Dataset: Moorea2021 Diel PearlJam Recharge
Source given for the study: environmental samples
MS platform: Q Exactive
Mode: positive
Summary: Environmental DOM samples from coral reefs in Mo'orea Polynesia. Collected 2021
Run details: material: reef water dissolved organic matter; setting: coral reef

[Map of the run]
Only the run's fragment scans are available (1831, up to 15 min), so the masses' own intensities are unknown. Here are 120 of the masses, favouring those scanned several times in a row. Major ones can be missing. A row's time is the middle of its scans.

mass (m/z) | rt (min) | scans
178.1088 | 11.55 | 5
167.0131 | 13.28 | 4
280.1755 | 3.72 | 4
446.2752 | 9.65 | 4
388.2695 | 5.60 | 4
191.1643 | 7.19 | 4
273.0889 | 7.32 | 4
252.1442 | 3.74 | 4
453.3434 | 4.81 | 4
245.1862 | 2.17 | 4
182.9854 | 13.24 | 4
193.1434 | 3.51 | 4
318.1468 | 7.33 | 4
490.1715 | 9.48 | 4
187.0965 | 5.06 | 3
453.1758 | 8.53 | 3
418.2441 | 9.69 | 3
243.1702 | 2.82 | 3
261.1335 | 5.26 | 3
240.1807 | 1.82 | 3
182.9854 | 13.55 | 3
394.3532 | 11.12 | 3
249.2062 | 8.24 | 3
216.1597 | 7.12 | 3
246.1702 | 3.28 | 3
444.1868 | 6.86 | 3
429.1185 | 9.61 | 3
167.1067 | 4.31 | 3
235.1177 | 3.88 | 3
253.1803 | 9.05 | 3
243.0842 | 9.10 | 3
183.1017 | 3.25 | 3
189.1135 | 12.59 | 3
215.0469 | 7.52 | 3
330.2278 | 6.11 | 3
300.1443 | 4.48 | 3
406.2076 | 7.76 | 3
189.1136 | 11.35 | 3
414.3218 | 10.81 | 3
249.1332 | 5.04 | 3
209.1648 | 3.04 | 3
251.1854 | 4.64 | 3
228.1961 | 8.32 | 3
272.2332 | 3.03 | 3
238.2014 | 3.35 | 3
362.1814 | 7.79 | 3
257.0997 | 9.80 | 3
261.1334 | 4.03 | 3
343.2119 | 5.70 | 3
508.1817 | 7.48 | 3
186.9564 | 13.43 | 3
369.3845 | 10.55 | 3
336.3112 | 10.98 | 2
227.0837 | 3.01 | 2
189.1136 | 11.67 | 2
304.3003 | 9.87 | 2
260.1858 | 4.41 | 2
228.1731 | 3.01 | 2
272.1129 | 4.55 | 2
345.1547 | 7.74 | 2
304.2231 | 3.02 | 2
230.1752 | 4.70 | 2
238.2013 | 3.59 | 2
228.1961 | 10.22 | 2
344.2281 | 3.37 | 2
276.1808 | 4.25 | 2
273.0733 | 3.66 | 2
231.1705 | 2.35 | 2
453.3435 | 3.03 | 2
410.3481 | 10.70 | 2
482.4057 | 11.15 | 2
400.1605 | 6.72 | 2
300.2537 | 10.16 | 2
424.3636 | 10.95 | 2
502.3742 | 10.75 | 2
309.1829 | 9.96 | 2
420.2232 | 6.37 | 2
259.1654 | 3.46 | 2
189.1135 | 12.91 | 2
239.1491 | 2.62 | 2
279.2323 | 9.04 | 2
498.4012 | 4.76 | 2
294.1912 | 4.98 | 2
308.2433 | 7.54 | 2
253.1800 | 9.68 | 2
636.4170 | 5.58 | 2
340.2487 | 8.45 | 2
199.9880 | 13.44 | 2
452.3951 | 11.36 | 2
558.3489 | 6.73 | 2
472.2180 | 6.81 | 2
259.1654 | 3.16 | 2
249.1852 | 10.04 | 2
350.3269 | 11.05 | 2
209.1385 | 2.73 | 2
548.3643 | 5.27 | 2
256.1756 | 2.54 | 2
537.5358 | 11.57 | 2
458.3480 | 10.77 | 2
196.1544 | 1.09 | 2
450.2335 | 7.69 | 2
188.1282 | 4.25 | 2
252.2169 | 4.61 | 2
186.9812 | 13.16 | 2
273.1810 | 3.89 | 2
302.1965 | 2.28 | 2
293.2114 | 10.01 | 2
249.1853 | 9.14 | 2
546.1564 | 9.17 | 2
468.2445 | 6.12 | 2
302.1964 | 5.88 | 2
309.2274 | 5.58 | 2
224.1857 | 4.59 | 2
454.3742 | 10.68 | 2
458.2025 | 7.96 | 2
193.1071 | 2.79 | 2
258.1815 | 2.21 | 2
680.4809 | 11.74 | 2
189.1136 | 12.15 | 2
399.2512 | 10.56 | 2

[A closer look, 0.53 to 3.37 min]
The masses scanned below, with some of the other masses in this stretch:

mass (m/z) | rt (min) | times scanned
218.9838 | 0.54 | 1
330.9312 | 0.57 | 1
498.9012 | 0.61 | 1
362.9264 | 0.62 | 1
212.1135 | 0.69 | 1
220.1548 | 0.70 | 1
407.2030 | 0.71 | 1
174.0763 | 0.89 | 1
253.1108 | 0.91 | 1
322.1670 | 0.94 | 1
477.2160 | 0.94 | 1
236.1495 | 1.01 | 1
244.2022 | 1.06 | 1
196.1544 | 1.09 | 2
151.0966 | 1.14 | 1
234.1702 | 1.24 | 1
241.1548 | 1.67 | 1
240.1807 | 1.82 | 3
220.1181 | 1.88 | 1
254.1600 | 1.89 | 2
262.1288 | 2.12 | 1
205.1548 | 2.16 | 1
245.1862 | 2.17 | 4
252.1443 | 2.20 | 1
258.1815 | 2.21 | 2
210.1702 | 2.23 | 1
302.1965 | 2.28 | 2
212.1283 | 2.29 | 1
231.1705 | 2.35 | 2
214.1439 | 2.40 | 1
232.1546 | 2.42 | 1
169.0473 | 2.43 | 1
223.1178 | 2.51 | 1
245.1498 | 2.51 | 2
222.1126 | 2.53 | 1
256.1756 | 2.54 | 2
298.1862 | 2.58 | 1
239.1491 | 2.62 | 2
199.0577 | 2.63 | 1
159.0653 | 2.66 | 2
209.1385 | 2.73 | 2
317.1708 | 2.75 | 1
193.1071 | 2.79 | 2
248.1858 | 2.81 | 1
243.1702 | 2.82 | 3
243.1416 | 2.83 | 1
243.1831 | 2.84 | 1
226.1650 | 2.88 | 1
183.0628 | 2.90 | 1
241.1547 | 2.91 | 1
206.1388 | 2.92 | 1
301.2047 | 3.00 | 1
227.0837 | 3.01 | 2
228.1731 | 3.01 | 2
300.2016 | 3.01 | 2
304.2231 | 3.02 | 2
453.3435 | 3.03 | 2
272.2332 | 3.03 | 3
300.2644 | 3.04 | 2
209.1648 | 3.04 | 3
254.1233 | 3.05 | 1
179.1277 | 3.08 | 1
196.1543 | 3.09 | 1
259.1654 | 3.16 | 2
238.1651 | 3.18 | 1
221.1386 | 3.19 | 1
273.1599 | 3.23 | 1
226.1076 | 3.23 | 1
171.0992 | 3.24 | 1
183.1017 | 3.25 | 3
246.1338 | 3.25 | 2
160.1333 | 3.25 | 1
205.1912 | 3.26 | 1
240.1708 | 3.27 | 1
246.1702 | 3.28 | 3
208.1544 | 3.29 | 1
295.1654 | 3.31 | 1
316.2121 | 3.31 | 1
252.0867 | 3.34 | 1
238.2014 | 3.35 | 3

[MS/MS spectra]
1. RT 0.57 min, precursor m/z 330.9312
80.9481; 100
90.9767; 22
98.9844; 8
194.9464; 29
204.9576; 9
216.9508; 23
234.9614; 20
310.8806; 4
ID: Reads as inorganic or metal-containing ion. Estimated probability 0.80.

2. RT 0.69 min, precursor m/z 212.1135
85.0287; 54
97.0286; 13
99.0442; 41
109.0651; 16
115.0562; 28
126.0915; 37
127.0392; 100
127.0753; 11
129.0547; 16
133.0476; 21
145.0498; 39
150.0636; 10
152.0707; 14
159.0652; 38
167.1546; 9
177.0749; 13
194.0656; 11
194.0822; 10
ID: Likely formula C7H14O6 ([M+NH4]+, ion C7H18NO6+). Estimated probability 0.91.
Peak assignments: m/z 159.0652 C7H11O4+ (loss of 2 H2O + NH3); m/z 145.0498 C6H9O4+; m/z 129.0547 C6H9O3+; m/z 127.0392 C6H7O3+; m/z 99.0442 C5H7O2+; m/z 97.0286 C5H5O2+; m/z 85.0287 C4H5O2+

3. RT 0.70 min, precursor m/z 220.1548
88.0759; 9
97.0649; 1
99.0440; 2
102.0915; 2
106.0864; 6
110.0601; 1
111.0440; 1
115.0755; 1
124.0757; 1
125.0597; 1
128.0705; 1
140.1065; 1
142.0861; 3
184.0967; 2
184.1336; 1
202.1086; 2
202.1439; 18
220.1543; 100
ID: Likely formula C10H21NO4 ([M+H]+, ion C10H22NO4+). Estimated probability 0.99.
Candidates for C10H21NO4 [M+H]+, with the chance of each: 6-[bis(2-hydroxyethyl)amino]hexanoic acid, O=C(O)CCCCCN(CCO)CCO: 22%; none of these: 78%
Peak assignments: m/z 220.1543 precursor; m/z 202.1439 C10H20NO3+ (loss of H2O); m/z 184.1336 C10H18NO2+ (loss of 2 H2O); m/z 142.0861 C7H12NO2+; m/z 140.1065 C8H14NO+; m/z 125.0597 C7H9O2+; m/z 124.0757 C7H10NO+; m/z 115.0755 C6H11O2+; m/z 111.0440 C6H7O2+; m/z 110.0601 C6H8NO+; m/z 106.0864 C4H12NO2+; m/z 102.0915 C5H12NO+; m/z 99.0440 C5H7O2+; m/z 97.0649 C6H9O+; m/z 88.0759 C4H10NO+

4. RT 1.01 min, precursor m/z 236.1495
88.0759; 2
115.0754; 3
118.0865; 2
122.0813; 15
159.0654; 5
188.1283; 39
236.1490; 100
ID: Likely formula C10H21NO5 ([M+H]+, ion C10H22NO5+). Estimated probability 0.89.
Peak assignments: m/z 236.1490 precursor; m/z 188.1283 C9H18NO3+ (loss of CH4O2); m/z 159.0654 C7H11O4+; m/z 122.0813 C4H12NO3+; m/z 118.0865 C5H12NO2+; m/z 115.0754 C6H11O2+; m/z 88.0759 C4H10NO+

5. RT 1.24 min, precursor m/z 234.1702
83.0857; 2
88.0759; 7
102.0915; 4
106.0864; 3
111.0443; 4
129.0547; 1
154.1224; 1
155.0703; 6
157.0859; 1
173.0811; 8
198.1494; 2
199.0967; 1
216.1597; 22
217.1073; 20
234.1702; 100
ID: Best ion formula, uncertain: C11H24NO4+. The call may need more than this one scan. Estimated probability 0.81.
Peak assignments: m/z 234.1702 precursor; m/z 216.1597 C11H22NO3+ (loss of H2O); m/z 198.1494 C11H20NO2+ (loss of 2 H2O); m/z 157.0859 C8H13O3+; m/z 154.1224 C9H16NO+; m/z 111.0443 C6H7O2+; m/z 106.0864 C4H12NO2+; m/z 102.0915 C5H12NO+; m/z 88.0759 C4H10NO+; m/z 83.0857 C6H11+

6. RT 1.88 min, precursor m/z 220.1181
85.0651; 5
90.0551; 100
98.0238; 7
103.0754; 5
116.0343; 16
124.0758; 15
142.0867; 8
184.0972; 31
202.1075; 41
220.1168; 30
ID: Putatively pantothenic acid (C9H17NO5, [M+H]+): CC(C)(CO)C(O)C(=O)NCCC(=O)O. Belongs to Organic oxygen compounds > Organooxygen compounds.
Peak assignments: m/z 220.1168 precursor; m/z 202.1075 C9H16NO4+ (loss of H2O); m/z 184.0972 C9H14NO3+ (loss of 2 H2O); m/z 142.0867 C7H12NO2+ (loss of C2H6O3); m/z 124.0758 C7H10NO+; m/z 116.0343 C4H6NO3+; m/z 103.0754 C5H11O2+; m/z 98.0238 C4H4NO2+; m/z 90.0551 C3H8NO2+; m/z 85.0651 C5H9O+

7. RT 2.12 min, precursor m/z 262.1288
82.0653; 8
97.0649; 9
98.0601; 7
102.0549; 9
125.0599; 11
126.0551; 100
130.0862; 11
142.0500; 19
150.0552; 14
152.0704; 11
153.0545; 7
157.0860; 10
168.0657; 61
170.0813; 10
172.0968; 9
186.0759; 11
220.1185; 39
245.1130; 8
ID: The ion is C11H20NO6+. Estimated probability 1.00.
Peak assignments: m/z 220.1185 C9H18NO5+ (loss of C2H2O); m/z 186.0759 C8H12NO4+ (loss of C3H8O2); m/z 172.0968 C8H14NO3+ (loss of C3H6O3); m/z 170.0813 C8H12NO3+ (loss of C3H8O3); m/z 168.0657 C8H10NO3+; m/z 157.0860 C8H13O3+; m/z 153.0545 C8H9O3+; m/z 152.0704 C8H10NO2+; m/z 150.0552 C8H8NO2+; m/z 142.0500 C6H8NO3+; m/z 130.0862 C6H12NO2+; m/z 126.0551 C6H8NO2+; m/z 125.0599 C7H9O2+; m/z 102.0549 C4H8NO2+; m/z 98.0601 C5H8NO+; m/z 97.0649 C6H9O+; m/z 82.0653 C5H8N+

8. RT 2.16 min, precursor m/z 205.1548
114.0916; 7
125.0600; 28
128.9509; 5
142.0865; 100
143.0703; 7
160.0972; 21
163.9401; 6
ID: The ion is C9H21N2O3+. Estimated probability 1.00.
Peak assignments: m/z 160.0972 C7H14NO3+ (loss of C2H7N); m/z 142.0865 C7H12NO2+; m/z 114.0916 C6H12NO+ (loss of C3H9NO2)

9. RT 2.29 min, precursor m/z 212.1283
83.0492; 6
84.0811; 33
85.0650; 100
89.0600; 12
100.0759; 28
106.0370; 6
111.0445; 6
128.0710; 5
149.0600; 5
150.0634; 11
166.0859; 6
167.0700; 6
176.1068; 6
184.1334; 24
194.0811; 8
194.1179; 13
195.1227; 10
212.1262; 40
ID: The ion is C11H18NO3+. Estimated probability 1.00.
Peak assignments: m/z 212.1262 precursor; m/z 194.1179 C11H16NO2+ (loss of H2O); m/z 184.1334 C10H18NO2+ (loss of CO); m/z 176.1068 C11H14NO+ (loss of 2 H2O); m/z 167.0700 C9H11O3+ (loss of C2H7N); m/z 166.0859 C9H12NO2+ (loss of C2H6O); m/z 149.0600 C9H9O2+; m/z 128.0710 C6H10NO2+ (loss of C5H8O); m/z 111.0445 C6H7O2+; m/z 100.0759 C5H10NO+; m/z 85.0650 C5H9O+; m/z 84.0811 C5H10N+; m/z 83.0492 C5H7O+

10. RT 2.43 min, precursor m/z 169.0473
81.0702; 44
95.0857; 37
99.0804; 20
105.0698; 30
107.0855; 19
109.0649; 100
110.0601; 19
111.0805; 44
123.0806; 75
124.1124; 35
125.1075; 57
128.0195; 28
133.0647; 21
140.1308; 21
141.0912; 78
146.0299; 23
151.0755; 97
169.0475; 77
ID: Best ion formula, uncertain: C6H10NaO4+. The call may need more than this one scan. Much of the strong signal is not assigned to this ion.

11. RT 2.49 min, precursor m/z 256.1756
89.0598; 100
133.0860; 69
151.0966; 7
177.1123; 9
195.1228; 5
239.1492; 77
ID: C10H22O6, seen as [M+NH4]+; assigned to pentaethylene glycol, OCCOCCOCCOCCOCCO. Estimated probability 0.91. Likely class: Organooxygen compounds.
Candidates for C10H22O6 [M+NH4]+, with the chance of each: pentaethylene glycol, OCCOCCOCCOCCOCCO: 91%; none of these: 9%
Peak assignments: m/z 239.1492 C10H23O6+ (loss of NH3); m/z 195.1228 C8H19O5+ (loss of C2H7NO); m/z 177.1123 C8H17O4+; m/z 151.0966 C6H15O4+; m/z 133.0860 C6H13O3+; m/z 89.0598 C4H9O2+

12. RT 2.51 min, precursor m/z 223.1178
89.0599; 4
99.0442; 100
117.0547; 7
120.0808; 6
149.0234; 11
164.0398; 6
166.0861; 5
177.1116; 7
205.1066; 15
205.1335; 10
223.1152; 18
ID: Likely formula C9H18O6 ([M+H]+, ion C9H19O6+). Estimated probability 0.95.
Candidates for C9H18O6 [M+H]+, with the chance of each: 2-[2-(2-hydroxyethoxy)ethoxy]ethyl 2-hydroxypropanoate, CC(O)C(=O)OCCOCCOCCO: 20%; O=C(CCO)OCCOCCOCCO (in silico): 8%; O=C(CCOCCOCCO)OCCO (in silico): 4%; none of these: 68%
Peak assignments: m/z 205.1066 C9H17O5+ (loss of H2O); m/z 177.1116 C8H17O4+ (loss of CH2O2); m/z 117.0547 C5H9O3+; m/z 99.0442 C5H7O2+; m/z 89.0599 C4H9O2+

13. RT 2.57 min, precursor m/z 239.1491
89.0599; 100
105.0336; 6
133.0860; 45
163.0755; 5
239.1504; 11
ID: Appears at about the same time as scan 11, and the two masses fit one molecule, C10H22O6, as [M+NH4]+ there and [M+H]+ here. That would make the ion C10H23O6+.
Peak assignments: m/z 239.1504 precursor; m/z 133.0860 C6H13O3+; m/z 105.0336 C7H5O+; m/z 89.0599 C4H9O2+

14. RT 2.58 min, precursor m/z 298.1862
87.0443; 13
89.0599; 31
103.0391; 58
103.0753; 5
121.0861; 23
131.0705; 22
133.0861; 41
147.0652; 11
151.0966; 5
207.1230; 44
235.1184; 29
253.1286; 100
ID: Likely formula C12H24O7 ([M+NH4]+, ion C12H28NO7+). Estimated probability 0.97. Likely class: Carboxylic acids and derivatives.
Candidates for C12H24O7 [M+NH4]+, with the chance of each: CCOC(=O)COCCOCCOCCOCCO: 48%; none of these: 52%
Peak assignments: m/z 253.1286 C10H21O7+ (loss of C2H7N); m/z 235.1184 C10H19O6+; m/z 207.1230 C9H19O5+ (loss of C3H9NO2); m/z 151.0966 C6H15O4+; m/z 147.0652 C6H11O4+; m/z 133.0861 C6H13O3+; m/z 131.0705 C6H11O3+; m/z 121.0861 C5H13O3+; m/z 103.0753 C5H11O2+; m/z 103.0391 C4H7O3+; m/z 89.0599 C4H9O2+; m/z 87.0443 C4H7O2+

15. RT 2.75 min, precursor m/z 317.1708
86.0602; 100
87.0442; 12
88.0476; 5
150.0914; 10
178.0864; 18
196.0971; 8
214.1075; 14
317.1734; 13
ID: Tentatively 4-{5-[(3-carboxypropyl)carbamoyl]pentanamido}butanoic acid, O=C(O)CCCNC(=O)CCCCC(=O)NCCCC(=O)O (C14H24N2O6, [M+H]+). Estimated probability 0.57. Likely class: Carboxylic acids and derivatives.
Candidates for C14H24N2O6 [M+H]+, with the chance of each: 4-{5-[(3-carboxypropyl)carbamoyl]pentanamido}butanoic acid, O=C(O)CCCNC(=O)CCCCC(=O)NCCCC(=O)O: 57%; none of these: 43%
Peak assignments: m/z 317.1734 precursor; m/z 214.1075 C10H16NO4+; m/z 196.0971 C10H14NO3+; m/z 150.0914 C9H12NO+; m/z 87.0442 C4H7O2+; m/z 86.0602 C4H8NO+

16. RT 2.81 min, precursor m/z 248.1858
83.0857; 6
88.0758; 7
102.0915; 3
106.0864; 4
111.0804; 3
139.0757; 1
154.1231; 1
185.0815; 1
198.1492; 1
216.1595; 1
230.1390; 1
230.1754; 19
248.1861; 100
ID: Likely formula C12H25NO4 ([M+H]+, ion C12H26NO4+). Estimated probability 0.73.
Candidates for C12H25NO4 [M+H]+, with the chance of each: 8-[bis(2-hydroxyethyl)amino]octanoic acid, O=C(O)CCCCCCCN(CCO)CCO (in silico): 17%; none of these: 83%
Peak assignments: m/z 248.1861 precursor; m/z 230.1754 C12H24NO3+ (loss of H2O); m/z 216.1595 C11H22NO3+ (loss of CH4O); m/z 198.1492 C11H20NO2+; m/z 154.1231 C9H16NO+; m/z 111.0804 C7H11O+; m/z 106.0864 C4H12NO2+; m/z 102.0915 C5H12NO+; m/z 88.0758 C4H10NO+; m/z 83.0857 C6H11+

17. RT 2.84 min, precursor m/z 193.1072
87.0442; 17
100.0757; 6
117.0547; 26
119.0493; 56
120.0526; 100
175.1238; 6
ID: The ion is C8H17O5+. A better scan would help confirm this.

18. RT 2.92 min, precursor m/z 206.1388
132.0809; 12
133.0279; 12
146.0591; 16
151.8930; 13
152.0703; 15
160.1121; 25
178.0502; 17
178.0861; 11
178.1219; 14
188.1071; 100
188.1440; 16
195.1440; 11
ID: Best ion formula, uncertain: C9H20NO4+. A better scan would help confirm this.

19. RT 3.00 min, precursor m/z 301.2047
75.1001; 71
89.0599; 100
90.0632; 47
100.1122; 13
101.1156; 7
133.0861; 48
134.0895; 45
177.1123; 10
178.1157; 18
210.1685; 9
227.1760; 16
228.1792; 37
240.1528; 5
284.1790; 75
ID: Losses from the precursor: NH3 to 284.1790. Small ions: 100.1122 C6H14N+, 89.0599 C4H9O2+. Possible markers: 89.0599 (polyethylene glycol unit). No confident formula. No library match.

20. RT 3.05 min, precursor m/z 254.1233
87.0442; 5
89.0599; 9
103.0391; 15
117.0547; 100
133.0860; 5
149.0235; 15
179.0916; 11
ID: Likely formula C9H16O7 ([M+NH4]+, ion C9H20NO7+). Estimated probability 0.97. Likely class: Carboxylic acids and derivatives.
Peak assignments: m/z 179.0916 C7H15O5+ (loss of C2H5NO2); m/z 133.0860 C6H13O3+; m/z 117.0547 C5H9O3+; m/z 103.0391 C4H7O3+; m/z 89.0599 C4H9O2+; m/z 87.0442 C4H7O2+

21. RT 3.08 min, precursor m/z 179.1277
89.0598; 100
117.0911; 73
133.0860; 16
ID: The ion is C8H19O4+. Estimated probability 1.00. Likely class: Organooxygen compounds.
Peak assignments: m/z 133.0860 C6H13O3+ (loss of C2H6O); m/z 117.0911 C6H13O2+ (loss of C2H6O2); m/z 89.0598 C4H9O2+ (loss of C4H10O2)

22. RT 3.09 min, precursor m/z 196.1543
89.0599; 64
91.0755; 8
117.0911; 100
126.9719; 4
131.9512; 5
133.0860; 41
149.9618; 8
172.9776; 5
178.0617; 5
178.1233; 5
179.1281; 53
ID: [M+NH4]+ of C8H18O4, probably 2-[2-(2-Ethoxyethoxy)ethoxy]ethanol, CCOCCOCCOCCO. Estimated probability 0.73. Likely class: Organooxygen compounds.
Candidates for C8H18O4 [M+NH4]+, with the chance of each: 2-[2-(2-Ethoxyethoxy)ethoxy]ethanol, CCOCCOCCOCCO: 73%; none of these: 27%
Peak assignments: m/z 179.1281 C8H19O4+ (loss of NH3); m/z 133.0860 C6H13O3+; m/z 117.0911 C6H13O2+; m/z 91.0755 C4H11O2+; m/z 89.0599 C4H9O2+

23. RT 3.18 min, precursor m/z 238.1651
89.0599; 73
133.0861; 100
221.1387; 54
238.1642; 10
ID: [M+NH4]+ of C10H20O5, probably 15-Crown-5, C1COCCOCCOCCOCCO1. Estimated probability 0.72. Likely class: Organooxygen compounds.
Candidates for C10H20O5 [M+NH4]+, with the chance of each: 15-Crown-5, C1COCCOCCOCCOCCO1: 72%; none of these: 28%
Peak assignments: m/z 238.1642 precursor; m/z 221.1387 C10H21O5+ (loss of NH3); m/z 133.0861 C6H13O3+; m/z 89.0599 C4H9O2+

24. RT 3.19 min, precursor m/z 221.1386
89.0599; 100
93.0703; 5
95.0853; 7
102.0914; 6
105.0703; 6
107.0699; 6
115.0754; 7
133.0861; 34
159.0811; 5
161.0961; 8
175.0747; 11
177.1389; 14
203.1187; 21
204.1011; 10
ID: Elutes with scan 23, and together they fit one molecule, C10H20O5, as [M+NH4]+ there and [M+H]+ here. Going by this scan only: Small ions: 107.0699 C4H11O3+, 89.0599 C4H9O2+. Possible markers: 89.0599 (polyethylene glycol unit). Candidate ion formulas, none certain: C10H21O5+ 0.46. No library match.

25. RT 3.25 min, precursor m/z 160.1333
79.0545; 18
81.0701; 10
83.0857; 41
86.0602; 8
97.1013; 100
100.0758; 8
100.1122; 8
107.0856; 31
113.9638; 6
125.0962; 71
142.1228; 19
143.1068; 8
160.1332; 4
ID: The ion is C8H18NO2+. Estimated probability 1.00.
Peak assignments: m/z 160.1332 precursor; m/z 143.1068 C8H15O2+ (loss of NH3); m/z 142.1228 C8H16NO+ (loss of H2O); m/z 125.0962 C8H13O+ (loss of H2O + NH3); m/z 107.0856 C8H11+ (loss of 2 H2O + NH3); m/z 100.1122 C6H14N+ (loss of C2H4O2); m/z 100.0758 C5H10NO+ (loss of C3H8O); m/z 97.1013 C7H13+ (loss of CH5NO2); m/z 86.0602 C4H8NO+ (loss of C4H10O); m/z 83.0857 C6H11+ (loss of C2H7NO2); m/z 81.0701 C6H9+; m/z 79.0545 C6H7+

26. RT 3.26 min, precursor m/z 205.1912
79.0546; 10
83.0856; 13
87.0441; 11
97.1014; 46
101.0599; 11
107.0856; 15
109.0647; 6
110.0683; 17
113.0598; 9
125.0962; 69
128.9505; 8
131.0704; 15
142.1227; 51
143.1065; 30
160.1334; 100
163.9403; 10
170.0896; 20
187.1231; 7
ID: The ion is C10H25N2O2+. Estimated probability 0.91.
Peak assignments: m/z 160.1334 C8H18NO2+ (loss of C2H7N); m/z 142.1227 C8H16NO+; m/z 109.0647 C7H9O+; m/z 107.0856 C8H11+; m/z 101.0599 C5H9O2+; m/z 97.1014 C7H13+; m/z 87.0441 C4H7O2+; m/z 83.0856 C6H11+; m/z 79.0546 C6H7+

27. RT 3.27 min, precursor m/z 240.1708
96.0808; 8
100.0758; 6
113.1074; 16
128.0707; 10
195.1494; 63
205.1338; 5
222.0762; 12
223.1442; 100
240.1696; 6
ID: The ion is C12H22N3O2+. Estimated probability 1.00.
Candidates for C12H21N3O2 [M+H]+, with the chance of each: N#CCCCCCNC(=O)CCCCC(N)=O (in silico): 15%; none of these: 85%
Peak assignments: m/z 240.1696 precursor; m/z 223.1442 C12H19N2O2+ (loss of NH3); m/z 205.1338 C12H17N2O+ (loss of H2O + NH3); m/z 195.1494 C11H19N2O+ (loss of CH3NO); m/z 128.0707 C6H10NO2+; m/z 113.1074 C6H13N2+; m/z 100.0758 C5H10NO+; m/z 96.0808 C6H10N+

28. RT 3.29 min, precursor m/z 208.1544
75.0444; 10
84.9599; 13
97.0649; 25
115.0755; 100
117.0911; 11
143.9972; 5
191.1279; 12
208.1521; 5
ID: Likely formula C9H18O4 ([M+NH4]+, ion C9H22NO4+). Estimated probability 0.97.
Peak assignments: m/z 191.1279 C9H19O4+ (loss of NH3); m/z 117.0911 C6H13O2+ (loss of C3H9NO2); m/z 115.0755 C6H11O2+; m/z 97.0649 C6H9O+; m/z 75.0444 C3H7O2+

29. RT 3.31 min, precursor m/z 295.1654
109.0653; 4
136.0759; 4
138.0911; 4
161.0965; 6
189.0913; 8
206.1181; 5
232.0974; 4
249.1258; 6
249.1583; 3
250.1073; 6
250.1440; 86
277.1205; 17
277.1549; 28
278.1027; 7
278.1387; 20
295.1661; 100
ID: The ion is C15H23N2O4+. Estimated probability 0.99.
Peak assignments: m/z 295.1661 precursor; m/z 278.1387 C15H20NO4+ (loss of NH3); m/z 277.1549 C15H21N2O3+ (loss of H2O); m/z 250.1440 C14H20NO3+ (loss of CH3NO); m/z 250.1073 C13H16NO4+ (loss of C2H7N); m/z 232.0974 C13H14NO3+; m/z 206.1181 C12H16NO2+ (loss of C3H7NO2); m/z 189.0913 C12H13O2+; m/z 161.0965 C11H13O+; m/z 138.0911 C8H12NO+; m/z 136.0759 C8H10NO+; m/z 109.0653 C7H9O+

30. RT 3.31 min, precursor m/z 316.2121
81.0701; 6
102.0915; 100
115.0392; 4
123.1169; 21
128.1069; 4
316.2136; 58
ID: Likely formula C16H29NO5 ([M+H]+, ion C16H30NO5+). Estimated probability 0.90. Likely class: Fatty Acyls.
Candidates for C16H29NO5 [M+H]+, with the chance of each: COC(=O)CCC(=O)OCCN1C(C)(C)CC(O)CC1(C)C: 11%; CC1(C)CC(OC(=O)CCCC(=O)O)CC(C)(C)N1CCO (in silico): 3%; COC(=O)CCC(=O)OC1CC(C)(C)N(CCO)C(C)(C)C1 (in silico): 3%; none of these: 83%
Peak assignments: m/z 316.2136 precursor; m/z 128.1069 C7H14NO+; m/z 123.1169 C9H15+; m/z 115.0392 C5H7O3+; m/z 102.0915 C5H12NO+; m/z 81.0701 C6H9+

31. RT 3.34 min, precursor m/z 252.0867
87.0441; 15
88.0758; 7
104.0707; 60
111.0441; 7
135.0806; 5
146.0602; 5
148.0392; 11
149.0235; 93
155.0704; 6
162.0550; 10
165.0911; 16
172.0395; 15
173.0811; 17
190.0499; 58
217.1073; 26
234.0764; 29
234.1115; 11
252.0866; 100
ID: Likely formula C12H13NO5 ([M+H]+, ion C12H14NO5+). Estimated probability 0.83.
Peak assignments: m/z 252.0866 precursor; m/z 234.0764 C12H12NO4+ (loss of H2O); m/z 190.0499 C10H8NO3+ (loss of C2H6O2); m/z 172.0395 C10H6NO2+; m/z 165.0911 C10H13O2+ (loss of C2HNO3); m/z 162.0550 C9H8NO2+ (loss of C3H6O3); m/z 155.0704 C8H11O3+ (loss of C4H3NO2); m/z 149.0235 C8H5O3+; m/z 148.0392 C8H6NO2+; m/z 146.0602 C9H8NO+; m/z 135.0806 C9H11O+; m/z 111.0441 C6H7O2+; m/z 104.0707 C4H10NO2+; m/z 88.0758 C4H10NO+; m/z 87.0441 C4H7O2+

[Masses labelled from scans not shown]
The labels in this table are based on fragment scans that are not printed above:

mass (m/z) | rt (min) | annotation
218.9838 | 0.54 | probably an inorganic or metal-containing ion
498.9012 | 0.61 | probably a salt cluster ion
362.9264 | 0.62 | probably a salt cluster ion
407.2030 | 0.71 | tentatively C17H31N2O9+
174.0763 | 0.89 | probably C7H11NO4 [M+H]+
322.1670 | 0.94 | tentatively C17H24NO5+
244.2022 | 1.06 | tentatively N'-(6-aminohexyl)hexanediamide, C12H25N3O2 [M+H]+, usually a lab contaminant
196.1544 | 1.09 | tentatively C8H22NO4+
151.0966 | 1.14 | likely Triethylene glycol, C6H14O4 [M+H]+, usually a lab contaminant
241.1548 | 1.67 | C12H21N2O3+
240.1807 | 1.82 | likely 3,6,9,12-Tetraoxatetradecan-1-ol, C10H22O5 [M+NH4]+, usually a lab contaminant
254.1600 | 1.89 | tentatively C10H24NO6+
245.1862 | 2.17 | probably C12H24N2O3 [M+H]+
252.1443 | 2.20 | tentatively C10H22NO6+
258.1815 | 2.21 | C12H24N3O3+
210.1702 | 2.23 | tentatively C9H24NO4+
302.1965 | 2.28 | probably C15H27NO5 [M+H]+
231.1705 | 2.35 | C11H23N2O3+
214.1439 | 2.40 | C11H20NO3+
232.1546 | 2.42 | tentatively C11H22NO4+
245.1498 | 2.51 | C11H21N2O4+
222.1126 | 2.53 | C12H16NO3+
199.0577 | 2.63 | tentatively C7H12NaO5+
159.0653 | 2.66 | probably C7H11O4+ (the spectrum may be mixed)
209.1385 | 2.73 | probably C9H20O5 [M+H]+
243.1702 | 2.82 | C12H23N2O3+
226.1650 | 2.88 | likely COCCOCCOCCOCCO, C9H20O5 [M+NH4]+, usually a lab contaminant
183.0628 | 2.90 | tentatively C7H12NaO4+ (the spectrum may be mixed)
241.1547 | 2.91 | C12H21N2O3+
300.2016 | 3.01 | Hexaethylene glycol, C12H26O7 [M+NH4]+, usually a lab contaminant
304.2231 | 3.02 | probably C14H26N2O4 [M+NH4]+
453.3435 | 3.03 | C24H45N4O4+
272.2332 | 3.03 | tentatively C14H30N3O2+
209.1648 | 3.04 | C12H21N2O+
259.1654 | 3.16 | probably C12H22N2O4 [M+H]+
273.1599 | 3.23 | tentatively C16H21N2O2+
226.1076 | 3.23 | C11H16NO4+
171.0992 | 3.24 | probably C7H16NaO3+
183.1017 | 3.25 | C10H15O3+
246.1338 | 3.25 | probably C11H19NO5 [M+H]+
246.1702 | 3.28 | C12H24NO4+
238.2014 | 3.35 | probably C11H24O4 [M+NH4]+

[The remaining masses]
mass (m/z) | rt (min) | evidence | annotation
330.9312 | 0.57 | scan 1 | probably an inorganic or metal-containing ion
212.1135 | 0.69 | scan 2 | probably C7H14O6 [M+NH4]+
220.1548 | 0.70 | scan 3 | probably C10H21NO4 [M+H]+
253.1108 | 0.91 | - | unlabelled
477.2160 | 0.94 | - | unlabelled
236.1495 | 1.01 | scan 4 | probably C10H21NO5 [M+H]+
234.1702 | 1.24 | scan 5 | tentatively C11H24NO4+
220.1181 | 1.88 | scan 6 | putatively pantothenic acid, C9H17NO5 [M+H]+
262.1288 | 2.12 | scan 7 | C11H20NO6+
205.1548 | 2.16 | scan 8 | C9H21N2O3+
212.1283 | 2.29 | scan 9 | C11H18NO3+
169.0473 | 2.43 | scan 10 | tentatively C6H10NaO4+ (the spectrum may be mixed)
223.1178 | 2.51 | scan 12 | probably C9H18O6 [M+H]+
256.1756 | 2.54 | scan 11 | pentaethylene glycol, C10H22O6 [M+NH4]+, usually a lab contaminant
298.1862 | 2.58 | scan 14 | probably C12H24O7 [M+NH4]+
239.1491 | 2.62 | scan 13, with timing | probably [M+H]+ of the molecule that gives 256.1756 (pentaethylene glycol), usually a lab contaminant
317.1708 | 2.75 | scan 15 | tentatively 4-{5-[(3-carboxypropyl)carbamoyl]pentanamido}butanoic acid, C14H24N2O6 [M+H]+
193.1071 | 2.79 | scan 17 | probably C8H17O5+
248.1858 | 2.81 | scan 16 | probably C12H25NO4 [M+H]+
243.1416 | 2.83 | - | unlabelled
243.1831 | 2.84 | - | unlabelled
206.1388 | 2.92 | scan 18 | tentatively C9H20NO4+
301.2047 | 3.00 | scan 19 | unlabelled
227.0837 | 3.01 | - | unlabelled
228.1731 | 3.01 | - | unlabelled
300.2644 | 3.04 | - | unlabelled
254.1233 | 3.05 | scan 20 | probably C9H16O7 [M+NH4]+
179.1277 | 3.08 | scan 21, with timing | probably [M+H]+ of the molecule that gives 196.1543 (likely 2-[2-(2-Ethoxyethoxy)ethoxy]ethanol), usually a lab contaminant
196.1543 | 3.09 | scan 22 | likely 2-[2-(2-Ethoxyethoxy)ethoxy]ethanol, C8H18O4 [M+NH4]+, usually a lab contaminant
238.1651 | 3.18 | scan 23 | likely 15-Crown-5, C10H20O5 [M+NH4]+, usually a lab contaminant
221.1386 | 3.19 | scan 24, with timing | probably [M+H]+ of the molecule that gives 238.1651 (likely 15-Crown-5), usually a lab contaminant
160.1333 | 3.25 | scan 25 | C8H18NO2+
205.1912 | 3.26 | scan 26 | C10H25N2O2+
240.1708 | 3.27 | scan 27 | C12H22N3O2+
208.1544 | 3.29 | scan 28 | probably C9H18O4 [M+NH4]+
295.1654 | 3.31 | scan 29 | C15H23N2O4+
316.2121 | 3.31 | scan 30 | probably C16H29NO5 [M+H]+
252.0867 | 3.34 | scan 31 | probably C12H13NO5 [M+H]+

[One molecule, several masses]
- At 2.54 min, 2 masses probably come from one molecule, pentaethylene glycol (C10H22O6), usually a lab contaminant: 256.1756 [M+NH4]+ and 239.1491 [M+H]+.
- At 3.09 min, 2 masses probably come from one molecule, likely 2-[2-(2-Ethoxyethoxy)ethoxy]ethanol (C8H18O4), usually a lab contaminant: 196.1543 [M+NH4]+ and 179.1277 [M+H]+.
- At 3.18 min, 2 masses probably come from one molecule, likely 15-Crown-5 (C10H20O5), usually a lab contaminant: 238.1651 [M+NH4]+ and 221.1386 [M+H]+.